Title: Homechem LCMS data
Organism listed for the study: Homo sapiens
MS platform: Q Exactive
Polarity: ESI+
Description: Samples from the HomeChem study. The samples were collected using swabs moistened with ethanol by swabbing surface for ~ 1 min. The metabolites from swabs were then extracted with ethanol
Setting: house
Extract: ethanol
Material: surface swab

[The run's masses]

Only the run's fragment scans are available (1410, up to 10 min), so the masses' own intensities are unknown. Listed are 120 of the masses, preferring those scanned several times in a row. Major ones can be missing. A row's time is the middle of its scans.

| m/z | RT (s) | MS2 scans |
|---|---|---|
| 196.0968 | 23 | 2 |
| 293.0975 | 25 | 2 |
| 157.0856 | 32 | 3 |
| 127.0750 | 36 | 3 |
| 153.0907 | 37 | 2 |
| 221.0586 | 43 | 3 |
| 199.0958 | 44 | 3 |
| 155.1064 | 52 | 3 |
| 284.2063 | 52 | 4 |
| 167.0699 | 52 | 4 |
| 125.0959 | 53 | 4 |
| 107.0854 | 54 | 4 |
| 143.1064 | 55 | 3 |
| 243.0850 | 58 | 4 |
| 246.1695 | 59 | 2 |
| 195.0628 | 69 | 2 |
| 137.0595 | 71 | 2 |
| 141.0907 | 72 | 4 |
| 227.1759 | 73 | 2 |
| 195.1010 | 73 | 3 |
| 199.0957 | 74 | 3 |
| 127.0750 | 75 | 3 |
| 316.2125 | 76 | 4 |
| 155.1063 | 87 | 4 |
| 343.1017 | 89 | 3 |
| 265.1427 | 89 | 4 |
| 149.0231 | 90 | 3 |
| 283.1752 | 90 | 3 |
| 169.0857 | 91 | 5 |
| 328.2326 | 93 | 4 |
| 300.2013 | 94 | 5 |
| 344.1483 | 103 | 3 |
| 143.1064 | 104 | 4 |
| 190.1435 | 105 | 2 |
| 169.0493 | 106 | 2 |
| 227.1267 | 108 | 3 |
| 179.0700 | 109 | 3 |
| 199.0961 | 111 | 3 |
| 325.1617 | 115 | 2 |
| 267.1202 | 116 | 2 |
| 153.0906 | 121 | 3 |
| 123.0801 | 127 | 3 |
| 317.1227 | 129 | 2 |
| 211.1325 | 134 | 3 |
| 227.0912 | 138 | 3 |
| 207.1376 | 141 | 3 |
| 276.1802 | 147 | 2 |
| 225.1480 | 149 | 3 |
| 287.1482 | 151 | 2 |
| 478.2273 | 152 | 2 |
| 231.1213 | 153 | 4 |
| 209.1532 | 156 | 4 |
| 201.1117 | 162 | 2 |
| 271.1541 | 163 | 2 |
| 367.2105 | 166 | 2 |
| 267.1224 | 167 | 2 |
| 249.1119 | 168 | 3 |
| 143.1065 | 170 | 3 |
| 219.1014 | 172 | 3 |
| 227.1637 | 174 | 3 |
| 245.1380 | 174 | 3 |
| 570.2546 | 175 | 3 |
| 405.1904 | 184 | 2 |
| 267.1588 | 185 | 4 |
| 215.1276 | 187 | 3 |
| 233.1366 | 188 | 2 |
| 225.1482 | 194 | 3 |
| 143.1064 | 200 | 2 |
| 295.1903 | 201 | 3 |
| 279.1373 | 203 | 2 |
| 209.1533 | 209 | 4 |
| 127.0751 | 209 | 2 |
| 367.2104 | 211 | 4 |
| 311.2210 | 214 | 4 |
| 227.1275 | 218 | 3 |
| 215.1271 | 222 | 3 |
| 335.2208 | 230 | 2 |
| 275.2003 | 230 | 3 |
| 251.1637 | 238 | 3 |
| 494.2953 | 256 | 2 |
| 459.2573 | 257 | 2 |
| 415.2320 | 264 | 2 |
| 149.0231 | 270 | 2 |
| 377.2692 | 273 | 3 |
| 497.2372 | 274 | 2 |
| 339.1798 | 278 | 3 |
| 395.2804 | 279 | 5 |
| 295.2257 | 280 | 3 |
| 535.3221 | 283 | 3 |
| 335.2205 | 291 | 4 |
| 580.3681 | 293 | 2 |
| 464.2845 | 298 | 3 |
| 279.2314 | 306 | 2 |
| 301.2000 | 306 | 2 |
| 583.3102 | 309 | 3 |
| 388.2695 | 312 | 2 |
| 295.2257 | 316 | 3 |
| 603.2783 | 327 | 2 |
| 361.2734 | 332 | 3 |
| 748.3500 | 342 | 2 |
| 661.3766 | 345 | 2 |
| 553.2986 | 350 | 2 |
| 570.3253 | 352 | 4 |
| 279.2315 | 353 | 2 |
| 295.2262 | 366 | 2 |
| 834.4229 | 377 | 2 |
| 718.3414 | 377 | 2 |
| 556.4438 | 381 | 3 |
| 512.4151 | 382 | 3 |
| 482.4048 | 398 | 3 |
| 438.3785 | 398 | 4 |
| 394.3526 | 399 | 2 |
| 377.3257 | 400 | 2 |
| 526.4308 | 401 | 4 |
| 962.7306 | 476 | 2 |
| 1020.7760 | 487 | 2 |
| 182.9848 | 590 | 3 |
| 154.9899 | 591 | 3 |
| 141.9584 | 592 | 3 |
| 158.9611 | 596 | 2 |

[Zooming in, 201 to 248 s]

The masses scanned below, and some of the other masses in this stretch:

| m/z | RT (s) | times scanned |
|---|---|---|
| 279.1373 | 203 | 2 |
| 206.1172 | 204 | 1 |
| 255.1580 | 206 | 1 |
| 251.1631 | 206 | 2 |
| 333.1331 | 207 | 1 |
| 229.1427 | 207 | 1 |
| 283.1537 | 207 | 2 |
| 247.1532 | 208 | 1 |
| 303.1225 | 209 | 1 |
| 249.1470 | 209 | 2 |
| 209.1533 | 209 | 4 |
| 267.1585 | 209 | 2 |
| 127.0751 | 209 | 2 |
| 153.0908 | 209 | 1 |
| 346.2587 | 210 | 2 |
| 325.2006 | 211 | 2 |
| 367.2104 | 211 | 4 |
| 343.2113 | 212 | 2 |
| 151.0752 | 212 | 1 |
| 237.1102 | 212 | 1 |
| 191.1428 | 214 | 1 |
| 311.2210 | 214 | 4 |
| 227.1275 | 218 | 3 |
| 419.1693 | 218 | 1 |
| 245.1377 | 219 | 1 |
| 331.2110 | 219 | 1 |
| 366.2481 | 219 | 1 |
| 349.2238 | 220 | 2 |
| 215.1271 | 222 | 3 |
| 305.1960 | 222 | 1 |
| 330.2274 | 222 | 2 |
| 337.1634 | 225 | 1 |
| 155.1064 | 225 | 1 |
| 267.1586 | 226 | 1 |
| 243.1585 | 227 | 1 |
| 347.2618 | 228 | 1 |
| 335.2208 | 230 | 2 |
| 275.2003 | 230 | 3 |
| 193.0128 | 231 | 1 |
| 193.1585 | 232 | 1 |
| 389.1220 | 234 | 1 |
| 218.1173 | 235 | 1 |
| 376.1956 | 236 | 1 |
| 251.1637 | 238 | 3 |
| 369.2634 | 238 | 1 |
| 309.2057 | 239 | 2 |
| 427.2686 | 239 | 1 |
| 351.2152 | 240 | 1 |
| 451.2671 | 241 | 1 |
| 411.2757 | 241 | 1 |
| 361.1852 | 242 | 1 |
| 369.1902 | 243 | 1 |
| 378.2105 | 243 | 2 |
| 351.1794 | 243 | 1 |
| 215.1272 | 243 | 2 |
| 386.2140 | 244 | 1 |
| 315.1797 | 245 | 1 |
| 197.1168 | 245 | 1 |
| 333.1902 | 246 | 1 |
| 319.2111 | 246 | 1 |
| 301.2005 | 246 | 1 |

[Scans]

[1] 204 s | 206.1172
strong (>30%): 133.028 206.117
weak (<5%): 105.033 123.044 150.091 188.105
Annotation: The ion is C12H16NO2+. Class: Benzene and substituted derivatives.
Peak assignments: 133.028 C8H5O2+ loss of C4H11N; 206.117 C12H16NO2+ precursor

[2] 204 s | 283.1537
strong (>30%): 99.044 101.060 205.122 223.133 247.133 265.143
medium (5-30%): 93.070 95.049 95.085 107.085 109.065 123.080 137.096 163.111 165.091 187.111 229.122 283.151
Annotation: The ion is C15H23O5+.
Peak assignments: 93.070 C7H9+ loss of C8H14O5; 95.049 C6H7O+ loss of C9H16O4; 95.085 C7H11+ loss of C8H12O5; 99.044 C5H7O2+ loss of C10H16O3; 101.060 C5H9O2+ loss of C10H14O3; 107.085 C8H11+ loss of C7H12O5; 109.065 C7H9O+ loss of C8H14O4; 123.080 C8H11O+ loss of C7H12O4; 137.096 C9H13O+ loss of C6H10O4; 163.111 C11H15O+ loss of C4H8O4; 165.091 C10H13O2+ loss of C5H10O3; 187.111 C13H15O+; 205.122 C13H17O2+ loss of C2H6O3; 223.133 C13H19O3+ loss of C2H4O2; 229.122 C15H17O2+ loss of 3 H2O; 247.133 C15H19O3+ loss of 2 H2O; 265.143 C15H21O4+ loss of H2O; 283.151 C15H23O5+ precursor

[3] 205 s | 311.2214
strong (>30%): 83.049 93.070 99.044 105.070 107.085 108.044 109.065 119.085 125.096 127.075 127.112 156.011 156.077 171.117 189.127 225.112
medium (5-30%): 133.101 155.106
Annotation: The ion is C18H31O4+.
Peak assignments: 83.049 C5H7O+; 93.070 C7H9+; 99.044 C5H7O2+; 105.070 C8H9+; 107.085 C8H11+; 109.065 C7H9O+; 119.085 C9H11+ loss of C9H20O4; 125.096 C8H13O+ loss of C10H18O3; 127.075 C7H11O2+ loss of C11H20O2; 127.112 C8H15O+ loss of C10H16O3; 133.101 C10H13+ loss of C8H18O4; 155.106 C9H15O2+ loss of C9H16O2; 171.117 C13H15+; 225.112 C12H17O4+ loss of C6H14

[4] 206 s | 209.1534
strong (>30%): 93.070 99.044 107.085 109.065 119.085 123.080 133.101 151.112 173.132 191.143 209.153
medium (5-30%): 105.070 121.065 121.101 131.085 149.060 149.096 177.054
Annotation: The ion is C13H21O2+.
Peak assignments: 93.070 C7H9+ loss of C6H12O2; 99.044 C5H7O2+ loss of C8H14; 105.070 C8H9+ loss of C5H12O2; 107.085 C8H11+ loss of C5H10O2; 109.065 C7H9O+ loss of C6H12O; 119.085 C9H11+ loss of C4H10O2; 121.065 C8H9O+ loss of C5H12O; 121.101 C9H13+ loss of C4H8O2; 123.080 C8H11O+ loss of C5H10O; 131.085 C10H11+; 133.101 C10H13+ loss of C3H8O2; 149.096 C10H13O+ loss of C3H8O; 151.112 C10H15O+ loss of C3H6O; 173.132 C13H17+ loss of 2 H2O; 191.143 C13H19O+ loss of H2O; 209.153 C13H21O2+ precursor

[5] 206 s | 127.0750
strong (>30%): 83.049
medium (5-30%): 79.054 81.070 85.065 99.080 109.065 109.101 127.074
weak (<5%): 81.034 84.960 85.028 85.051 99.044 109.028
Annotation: The ion is C7H11O2+.
Peak assignments: 79.054 C6H7+ loss of CH4O2; 81.070 C6H9+ loss of CH2O2; 83.049 C5H7O+ loss of C2H4O; 85.065 C5H9O+ loss of C2H2O; 99.080 C6H11O+ loss of CO; 109.065 C7H9O+ loss of H2O; 127.074 C7H11O2+ precursor

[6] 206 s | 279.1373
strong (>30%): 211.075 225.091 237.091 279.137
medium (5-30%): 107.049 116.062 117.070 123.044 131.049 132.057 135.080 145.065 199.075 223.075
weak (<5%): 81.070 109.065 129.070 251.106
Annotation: The ion is C19H19O2+.
Peak assignments: 81.070 C6H9+ loss of C13H10O2; 107.049 C7H7O+ loss of C12H12O; 109.065 C7H9O+ loss of C12H10O; 117.070 C9H9+ loss of C10H10O2; 123.044 C7H7O2+ loss of C12H12; 129.070 C10H9+ loss of C9H10O2; 131.049 C9H7O+ loss of C10H12O; 132.057 C9H8O+•; 135.080 C9H11O+ loss of C10H8O; 145.065 C10H9O+ loss of C9H10O; 199.075 C13H11O2+ loss of C6H8; 211.075 C14H11O2+ loss of C5H8; 223.075 C15H11O2+ loss of C4H8; 225.091 C15H13O2+ loss of C4H6; 237.091 C16H13O2+ loss of C3H6; 251.106 C17H15O2+ loss of C2H4; 279.137 C19H19O2+ precursor

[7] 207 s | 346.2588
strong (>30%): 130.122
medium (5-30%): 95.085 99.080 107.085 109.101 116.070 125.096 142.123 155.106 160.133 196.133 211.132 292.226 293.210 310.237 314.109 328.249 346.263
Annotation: C18H36NO5+; most likely C18H35NO5 as [M+H]+. No structure assigned.
Peak assignments: 95.085 C7H11+; 99.080 C6H11O+; 107.085 C8H11+; 109.101 C8H13+; 116.070 C5H10NO2+; 125.096 C8H13O+; 130.122 C7H16NO+; 142.123 C8H16NO+; 155.106 C9H15O2+ loss of C9H21NO3; 160.133 C8H18NO2+ loss of C10H18O3; 292.226 C18H30NO2+ loss of 3 H2O; 293.210 C18H29O3+ loss of 2 H2O + NH3; 310.237 C18H32NO3+ loss of 2 H2O; 328.249 C18H34NO4+ loss of H2O

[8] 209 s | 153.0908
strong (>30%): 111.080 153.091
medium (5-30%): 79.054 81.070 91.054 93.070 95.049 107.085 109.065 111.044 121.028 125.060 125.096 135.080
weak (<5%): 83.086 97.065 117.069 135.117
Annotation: The ion is C9H13O2+.
Peak assignments: 79.054 C6H7+ loss of C3H6O2; 81.070 C6H9+ loss of C3H4O2; 91.054 C7H7+ loss of C2H6O2; 93.070 C7H9+ loss of C2H4O2; 95.049 C6H7O+ loss of C3H6O; 107.085 C8H11+ loss of CH2O2; 109.065 C7H9O+ loss of C2H4O; 111.044 C6H7O2+ loss of C3H6; 111.080 C7H11O+ loss of C2H2O; 125.060 C7H9O2+ loss of C2H4; 125.096 C8H13O+ loss of CO; 135.080 C9H11O+ loss of H2O; 153.091 C9H13O2+ precursor

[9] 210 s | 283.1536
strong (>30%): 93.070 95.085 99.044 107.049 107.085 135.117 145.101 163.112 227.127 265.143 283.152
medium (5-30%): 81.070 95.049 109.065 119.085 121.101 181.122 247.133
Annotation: The ion is C15H23O5+.
Peak assignments: 81.070 C6H9+; 93.070 C7H9+ loss of C8H14O5; 95.049 C6H7O+ loss of C9H16O4; 95.085 C7H11+ loss of C8H12O5; 99.044 C5H7O2+ loss of C10H16O3; 107.049 C7H7O+ loss of C8H16O4; 107.085 C8H11+ loss of C7H12O5; 109.065 C7H9O+ loss of C8H14O4; 119.085 C9H11+ loss of C6H12O5; 121.101 C9H13+ loss of C6H10O5; 135.117 C10H15+ loss of C5H8O5; 145.101 C11H13+ loss of C4H10O5; 163.112 C11H15O+ loss of C4H8O4; 181.122 C11H17O2+ loss of C4H6O3; 227.127 C12H19O4+ loss of C3H4O; 247.133 C15H19O3+ loss of 2 H2O; 265.143 C15H21O4+ loss of H2O; 283.152 C15H23O5+ precursor

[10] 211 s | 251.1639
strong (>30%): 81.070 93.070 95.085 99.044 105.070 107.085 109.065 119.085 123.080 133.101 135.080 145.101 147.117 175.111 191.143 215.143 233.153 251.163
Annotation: The ion is C15H23O3+.
Peak assignments: 81.070 C6H9+ loss of C9H14O3; 93.070 C7H9+ loss of C8H14O3; 95.085 C7H11+ loss of C8H12O3; 99.044 C5H7O2+ loss of C10H16O; 105.070 C8H9+ loss of C7H14O3; 107.085 C8H11+ loss of C7H12O3; 109.065 C7H9O+ loss of C8H14O2; 119.085 C9H11+ loss of C6H12O3; 123.080 C8H11O+ loss of C7H12O2; 133.101 C10H13+ loss of C5H10O3; 135.080 C9H11O+ loss of C6H12O2; 145.101 C11H13+ loss of C4H10O3; 147.117 C11H15+ loss of C4H8O3; 175.111 C12H15O+ loss of C3H8O2; 191.143 C13H19O+ loss of C2H4O2; 215.143 C15H19O+ loss of 2 H2O; 233.153 C15H21O2+ loss of H2O; 251.163 C15H23O3+ precursor

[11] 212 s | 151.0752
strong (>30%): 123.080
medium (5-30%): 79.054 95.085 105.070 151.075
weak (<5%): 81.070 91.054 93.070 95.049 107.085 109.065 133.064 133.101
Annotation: The ion is C9H11O2+.
Peak assignments: 79.054 C6H7+ loss of C3H4O2; 81.070 C6H9+ loss of C3H2O2; 93.070 C7H9+ loss of C2H2O2; 95.085 C7H11+ loss of C2O2; 105.070 C8H9+ loss of CH2O2; 123.080 C8H11O+ loss of CO; 133.064 C9H9O+ loss of H2O; 151.075 C9H11O2+ precursor

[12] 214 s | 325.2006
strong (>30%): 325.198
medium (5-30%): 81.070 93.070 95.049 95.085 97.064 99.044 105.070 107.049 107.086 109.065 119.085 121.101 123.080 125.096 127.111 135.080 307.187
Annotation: The ion is C18H29O5+.
Peak assignments: 81.070 C6H9+; 93.070 C7H9+; 95.049 C6H7O+; 95.085 C7H11+; 97.064 C6H9O+; 99.044 C5H7O2+; 105.070 C8H9+; 107.049 C7H7O+; 107.086 C8H11+; 109.065 C7H9O+; 119.085 C9H11+; 121.101 C9H13+; 123.080 C8H11O+; 125.096 C8H13O+; 127.111 C8H15O+ loss of C10H14O4; 135.080 C9H11O+ loss of C9H18O4; 325.198 C18H29O5+ precursor

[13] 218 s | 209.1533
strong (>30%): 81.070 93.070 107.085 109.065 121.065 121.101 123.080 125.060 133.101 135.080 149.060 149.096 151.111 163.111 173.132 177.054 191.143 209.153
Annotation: The ion is C13H21O2+.
Peak assignments: 81.070 C6H9+ loss of C7H12O2; 93.070 C7H9+ loss of C6H12O2; 107.085 C8H11+ loss of C5H10O2; 109.065 C7H9O+ loss of C6H12O; 121.065 C8H9O+ loss of C5H12O; 121.101 C9H13+ loss of C4H8O2; 123.080 C8H11O+ loss of C5H10O; 125.060 C7H9O2+ loss of C6H12; 133.101 C10H13+ loss of C3H8O2; 135.080 C9H11O+ loss of C4H10O; 149.096 C10H13O+ loss of C3H8O; 151.111 C10H15O+ loss of C3H6O; 163.111 C11H15O+ loss of C2H6O; 173.132 C13H17+ loss of 2 H2O; 191.143 C13H19O+ loss of H2O; 209.153 C13H21O2+ precursor

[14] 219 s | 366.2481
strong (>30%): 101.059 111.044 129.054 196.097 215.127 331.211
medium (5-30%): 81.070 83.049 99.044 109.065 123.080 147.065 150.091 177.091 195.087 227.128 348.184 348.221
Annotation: The ion is C17H36NO7+. Class: Fatty Acyls.
Peak assignments: 81.070 C6H9+; 83.049 C5H7O+; 99.044 C5H7O2+; 101.059 C5H9O2+; 109.065 C7H9O+; 111.044 C6H7O2+; 123.080 C8H11O+; 129.054 C6H9O3+; 147.065 C6H11O4+; 150.091 C9H12NO+; 177.091 C11H13O2+; 196.097 C10H14NO3+; 331.211 C17H31O6+ loss of H2O + NH3

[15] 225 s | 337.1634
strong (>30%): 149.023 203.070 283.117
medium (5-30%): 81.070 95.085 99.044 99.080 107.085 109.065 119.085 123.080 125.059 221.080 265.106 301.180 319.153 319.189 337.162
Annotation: C18H25O6+; most likely C18H24O6 as [M+H]+. No structure assigned.
Peak assignments: 81.070 C6H9+; 95.085 C7H11+; 99.044 C5H7O2+; 99.080 C6H11O+; 107.085 C8H11+; 109.065 C7H9O+; 119.085 C9H11+; 123.080 C8H11O+; 125.059 C7H9O2+; 149.023 C8H5O3+ loss of C10H20O3; 203.070 C12H11O3+ loss of C6H14O3; 221.080 C12H13O4+ loss of C6H12O2; 265.106 C14H17O5+ loss of C4H8O; 283.117 C14H19O6+ loss of C4H6; 319.153 C18H23O5+ loss of H2O; 337.162 C18H25O6+ precursor

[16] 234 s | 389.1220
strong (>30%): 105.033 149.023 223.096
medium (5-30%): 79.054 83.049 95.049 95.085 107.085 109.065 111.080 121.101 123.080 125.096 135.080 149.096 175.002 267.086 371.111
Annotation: Tentative composition C20H21O8+.
Peak assignments: 79.054 C6H7+; 83.049 C5H7O+; 95.049 C6H7O+; 95.085 C7H11+; 105.033 C7H5O+; 107.085 C8H11+; 109.065 C7H9O+; 111.080 C7H11O+; 121.101 C9H13+; 123.080 C8H11O+; 125.096 C8H13O+; 135.080 C9H11O+; 149.023 C8H5O3+; 149.096 C10H13O+; 223.096 C12H15O4+ loss of C8H6O4; 267.086 C13H15O6+ loss of C7H6O2; 371.111 C20H19O7+ loss of H2O

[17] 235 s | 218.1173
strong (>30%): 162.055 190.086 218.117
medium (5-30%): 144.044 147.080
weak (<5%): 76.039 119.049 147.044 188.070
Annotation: C13H16NO2+; most likely C13H15NO2 as [M+H]+. No structure assigned.
Peak assignments: 144.044 C9H6NO+ loss of C4H10O; 147.044 C9H7O2+ loss of C4H9N; 147.080 C10H11O+ loss of C3H5NO; 162.055 C9H8NO2+ loss of C4H8; 190.086 C11H12NO2+ loss of C2H4; 218.117 C13H16NO2+ precursor
Ranked candidates for C13H15NO2 [M+H]+: 2,4-diethoxyquinoline, CCOc1cc(OCC)c2ccccc2n1: 0.22; other: 0.78

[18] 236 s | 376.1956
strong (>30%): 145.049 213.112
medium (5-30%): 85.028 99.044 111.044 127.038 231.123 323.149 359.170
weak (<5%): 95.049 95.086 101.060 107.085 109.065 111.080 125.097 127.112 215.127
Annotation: C17H30NO8+; most likely C17H26O8 as [M+NH4]+. No structure assigned.
Peak assignments: 85.028 C4H5O2+; 99.044 C5H7O2+; 111.044 C6H7O2+; 127.038 C6H7O3+; 145.049 C6H9O4+; 213.112 C11H17O4+ loss of C6H13NO4; 215.127 C11H19O4+ loss of C6H11NO4; 231.123 C11H19O5+ loss of C6H11NO3; 323.149 C17H23O6+ loss of 2 H2O + NH3; 359.170 C17H27O8+ loss of NH3

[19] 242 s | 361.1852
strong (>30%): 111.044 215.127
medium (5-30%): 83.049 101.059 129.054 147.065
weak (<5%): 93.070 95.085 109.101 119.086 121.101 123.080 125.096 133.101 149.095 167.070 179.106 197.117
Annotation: The ion is C17H29O8+. Class: Carboxylic acids and derivatives.
Peak assignments: 83.049 C5H7O+; 101.059 C5H9O2+; 111.044 C6H7O2+; 129.054 C6H9O3+; 147.065 C6H11O4+; 215.127 C11H19O4+ loss of C6H10O4

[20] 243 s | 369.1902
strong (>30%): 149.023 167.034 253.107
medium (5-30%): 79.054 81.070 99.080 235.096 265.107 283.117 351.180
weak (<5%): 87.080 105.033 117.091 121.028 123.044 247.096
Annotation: The ion is C19H29O7+. Class: Benzene and substituted derivatives.
Peak assignments: 79.054 C6H7+; 81.070 C6H9+; 99.080 C6H11O+; 149.023 C8H5O3+; 167.034 C8H7O4+; 235.096 C13H15O4+ loss of C6H14O3; 253.107 C13H17O5+ loss of C6H12O2; 265.107 C14H17O5+ loss of C5H12O2; 283.117 C14H19O6+ loss of C5H10O; 351.180 C19H27O6+ loss of H2O

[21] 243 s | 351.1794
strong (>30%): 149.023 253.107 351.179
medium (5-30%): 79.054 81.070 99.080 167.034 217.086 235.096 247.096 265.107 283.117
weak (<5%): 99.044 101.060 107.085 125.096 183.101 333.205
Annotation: Tentative composition C19H27O6+.
Peak assignments: 79.054 C6H7+; 81.070 C6H9+; 99.080 C6H11O+; 125.096 C8H13O+; 149.023 C8H5O3+; 167.034 C8H7O4+ loss of C11H20O2; 217.086 C13H13O3+ loss of C6H14O3; 235.096 C13H15O4+ loss of C6H12O2; 247.096 C14H15O4+ loss of C5H12O2; 253.107 C13H17O5+ loss of C6H10O; 265.107 C14H17O5+ loss of C5H10O; 283.117 C14H19O6+ loss of C5H8; 351.179 C19H27O6+ precursor

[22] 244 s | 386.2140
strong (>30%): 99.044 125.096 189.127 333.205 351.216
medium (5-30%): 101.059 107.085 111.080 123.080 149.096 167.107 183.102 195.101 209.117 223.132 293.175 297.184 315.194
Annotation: By mass alone: 167.107 C10H15O2+, 149.096 C10H13O+, 125.096 C8H13O+, 123.080 C8H11O+, 111.080 C7H11O+, 107.085 C8H11+, 101.059 C5H9O2+, 99.044 C5H7O2+. Formula: undetermined. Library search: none.

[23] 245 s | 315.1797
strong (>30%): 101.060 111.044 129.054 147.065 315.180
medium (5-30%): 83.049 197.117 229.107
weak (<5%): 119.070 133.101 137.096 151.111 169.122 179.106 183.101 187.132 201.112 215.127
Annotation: Tentative composition C16H27O6+.
Peak assignments: 83.049 C5H7O+; 101.060 C5H9O2+; 111.044 C6H7O2+; 129.054 C6H9O3+ loss of C10H18O3; 147.065 C6H11O4+ loss of C10H16O2; 179.106 C11H15O2+ loss of C5H12O4; 183.101 C10H15O3+ loss of C6H12O3; 197.117 C11H17O3+ loss of C5H10O3; 229.107 C11H17O5+ loss of C5H10O; 315.180 C16H27O6+ precursor

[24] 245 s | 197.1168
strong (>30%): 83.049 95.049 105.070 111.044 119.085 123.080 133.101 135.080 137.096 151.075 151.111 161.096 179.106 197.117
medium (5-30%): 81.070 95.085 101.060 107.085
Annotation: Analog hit: 3-hydroxy-4-decenoic acid | CCCCCC=CC(O)CC(=O)O | [M+H-H2O]+ | delta +27.9949 | +CO. 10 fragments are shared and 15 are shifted. That gives C11H17O3+. The scaffold is a hypothesis.
Peak assignments: 81.070 C6H9+ loss of C5H8O3; 83.049 C5H7O+ loss of C6H10O2; 95.049 C6H7O+ loss of C5H10O2; 95.085 C7H11+ loss of C4H6O3; 101.060 C5H9O2+ loss of C6H8O; 105.070 C8H9+ loss of C3H8O3; 107.085 C8H11+ loss of C3H6O3; 111.044 C6H7O2+ loss of C5H10O; 123.080 C8H11O+ loss of C3H6O2; 133.101 C10H13+ loss of CH2O2 + H2O; 135.080 C9H11O+ loss of C2H6O2; 137.096 C9H13O+ loss of C2H4O2; 151.075 C9H11O2+ loss of C2H6O; 151.111 C10H15O+ loss of CH2O2; 161.096 C11H13O+ loss of 2 H2O; 179.106 C11H15O2+ loss of H2O; 197.117 C11H17O3+ precursor

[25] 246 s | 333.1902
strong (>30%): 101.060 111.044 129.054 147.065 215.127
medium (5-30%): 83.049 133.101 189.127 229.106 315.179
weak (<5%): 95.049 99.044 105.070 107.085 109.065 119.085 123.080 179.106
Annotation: C16H29O7+; most likely C16H28O7 as [M+H]+. No structure assigned.
Peak assignments: 83.049 C5H7O+; 95.049 C6H7O+; 101.060 C5H9O2+; 107.085 C8H11+; 109.065 C7H9O+; 111.044 C6H7O2+; 119.085 C9H11+; 123.080 C8H11O+; 129.054 C6H9O3+; 133.101 C10H13+; 147.065 C6H11O4+ loss of C10H18O3; 179.106 C11H15O2+; 189.127 C13H17O+; 215.127 C11H19O4+ loss of C5H10O3; 229.106 C11H17O5+ loss of C5H12O2; 315.179 C16H27O6+ loss of H2O

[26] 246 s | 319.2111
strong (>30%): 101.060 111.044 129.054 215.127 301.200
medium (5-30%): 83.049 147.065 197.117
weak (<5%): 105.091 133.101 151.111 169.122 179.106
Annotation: C16H31O6+; most likely C16H30O6 as [M+H]+. No structure assigned. Class: Fatty Acyls.
Peak assignments: 83.049 C5H7O+; 101.060 C5H9O2+; 111.044 C6H7O2+; 129.054 C6H9O3+ loss of C10H22O3; 147.065 C6H11O4+ loss of C10H20O2; 215.127 C11H19O4+ loss of C5H12O2; 301.200 C16H29O5+ loss of H2O
Ranked candidates for C16H30O6 [M+H]+: bis(3-hydroxy-2,2-dimethylpropyl) hexanedioate, CC(C)(CO)COC(=O)CCCCC(=O)OCC(C)(C)CO: 0.21; bis(5-hydroxypentyl) hexanedioate, O=C(CCCCC(=O)OCCCCCO)OCCCCCO: 0.05; other: 0.74

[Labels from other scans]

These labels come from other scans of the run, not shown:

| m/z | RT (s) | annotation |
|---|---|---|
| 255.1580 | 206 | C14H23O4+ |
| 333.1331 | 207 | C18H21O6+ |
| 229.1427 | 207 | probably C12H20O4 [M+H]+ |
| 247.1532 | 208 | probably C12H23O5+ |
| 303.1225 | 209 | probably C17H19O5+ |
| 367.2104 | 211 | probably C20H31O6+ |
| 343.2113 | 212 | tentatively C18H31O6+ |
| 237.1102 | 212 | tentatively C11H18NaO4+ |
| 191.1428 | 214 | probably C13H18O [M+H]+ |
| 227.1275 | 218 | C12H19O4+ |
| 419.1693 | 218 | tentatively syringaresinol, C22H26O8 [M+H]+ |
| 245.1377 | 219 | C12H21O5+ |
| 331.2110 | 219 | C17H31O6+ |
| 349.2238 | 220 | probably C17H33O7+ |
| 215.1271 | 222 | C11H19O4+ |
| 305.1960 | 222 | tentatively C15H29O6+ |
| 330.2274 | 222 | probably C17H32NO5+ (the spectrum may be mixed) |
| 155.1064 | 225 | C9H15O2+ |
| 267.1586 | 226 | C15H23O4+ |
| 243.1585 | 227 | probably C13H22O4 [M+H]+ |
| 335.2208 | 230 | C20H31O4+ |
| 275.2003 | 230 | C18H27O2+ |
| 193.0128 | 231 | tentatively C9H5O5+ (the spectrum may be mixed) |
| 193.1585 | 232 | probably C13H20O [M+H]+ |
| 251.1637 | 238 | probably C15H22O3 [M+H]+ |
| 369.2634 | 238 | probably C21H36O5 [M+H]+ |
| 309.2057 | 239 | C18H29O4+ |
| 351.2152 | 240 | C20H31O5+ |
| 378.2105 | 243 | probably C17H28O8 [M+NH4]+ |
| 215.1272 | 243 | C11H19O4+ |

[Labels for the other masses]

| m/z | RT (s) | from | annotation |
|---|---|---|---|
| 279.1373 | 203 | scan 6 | C19H19O2+ |
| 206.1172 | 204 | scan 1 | C12H16NO2+ |
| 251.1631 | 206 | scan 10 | C15H23O3+ |
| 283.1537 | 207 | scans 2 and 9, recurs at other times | C15H23O5+ (perhaps background, or a peak's tail) |
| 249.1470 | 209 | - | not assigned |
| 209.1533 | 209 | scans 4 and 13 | C13H21O2+ |
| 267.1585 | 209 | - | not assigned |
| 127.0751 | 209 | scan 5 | C7H11O2+ |
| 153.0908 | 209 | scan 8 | C9H13O2+ |
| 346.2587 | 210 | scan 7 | probably C18H35NO5 [M+H]+ |
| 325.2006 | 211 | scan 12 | C18H29O5+ |
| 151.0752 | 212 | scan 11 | C9H11O2+ |
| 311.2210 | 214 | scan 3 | C18H31O4+ |
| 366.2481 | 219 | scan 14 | C17H36NO7+ |
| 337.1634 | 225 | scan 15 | probably C18H24O6 [M+H]+ |
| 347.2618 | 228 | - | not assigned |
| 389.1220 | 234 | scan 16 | tentatively C20H21O8+ |
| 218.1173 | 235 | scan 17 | probably C13H15NO2 [M+H]+ |
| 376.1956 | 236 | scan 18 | probably C17H26O8 [M+NH4]+ |
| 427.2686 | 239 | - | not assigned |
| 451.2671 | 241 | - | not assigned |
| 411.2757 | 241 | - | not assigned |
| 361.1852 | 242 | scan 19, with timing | probably [M+H]+ of the molecule that gives 378.2105 (C17H28O8) |
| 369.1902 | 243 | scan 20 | C19H29O7+ |
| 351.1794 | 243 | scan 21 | tentatively C19H27O6+ |
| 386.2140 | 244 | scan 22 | not assigned |
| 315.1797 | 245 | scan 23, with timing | probably [M+H-H2O]+ of the molecule that gives 333.1902 (C16H28O7) |
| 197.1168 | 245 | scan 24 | C11H17O3+ |
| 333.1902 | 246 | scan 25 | probably C16H28O7 [M+H]+ |
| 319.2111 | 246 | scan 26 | probably C16H30O6 [M+H]+ |
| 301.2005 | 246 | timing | probably [M+H-H2O]+ of the molecule that gives 319.2111 (C16H30O6) |

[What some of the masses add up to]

- At 243 s, 2 masses probably come from one molecule, C17H28O8: 378.2105 [M+NH4]+ and 361.1852 [M+H]+.
- At 246 s, 2 masses probably come from one molecule, C16H28O7: 333.1902 [M+H]+ and 315.1797 [M+H-H2O]+.
- At 246 s, 2 masses probably come from one molecule, C16H30O6: 319.2111 [M+H]+ and 301.2005 [M+H-H2O]+.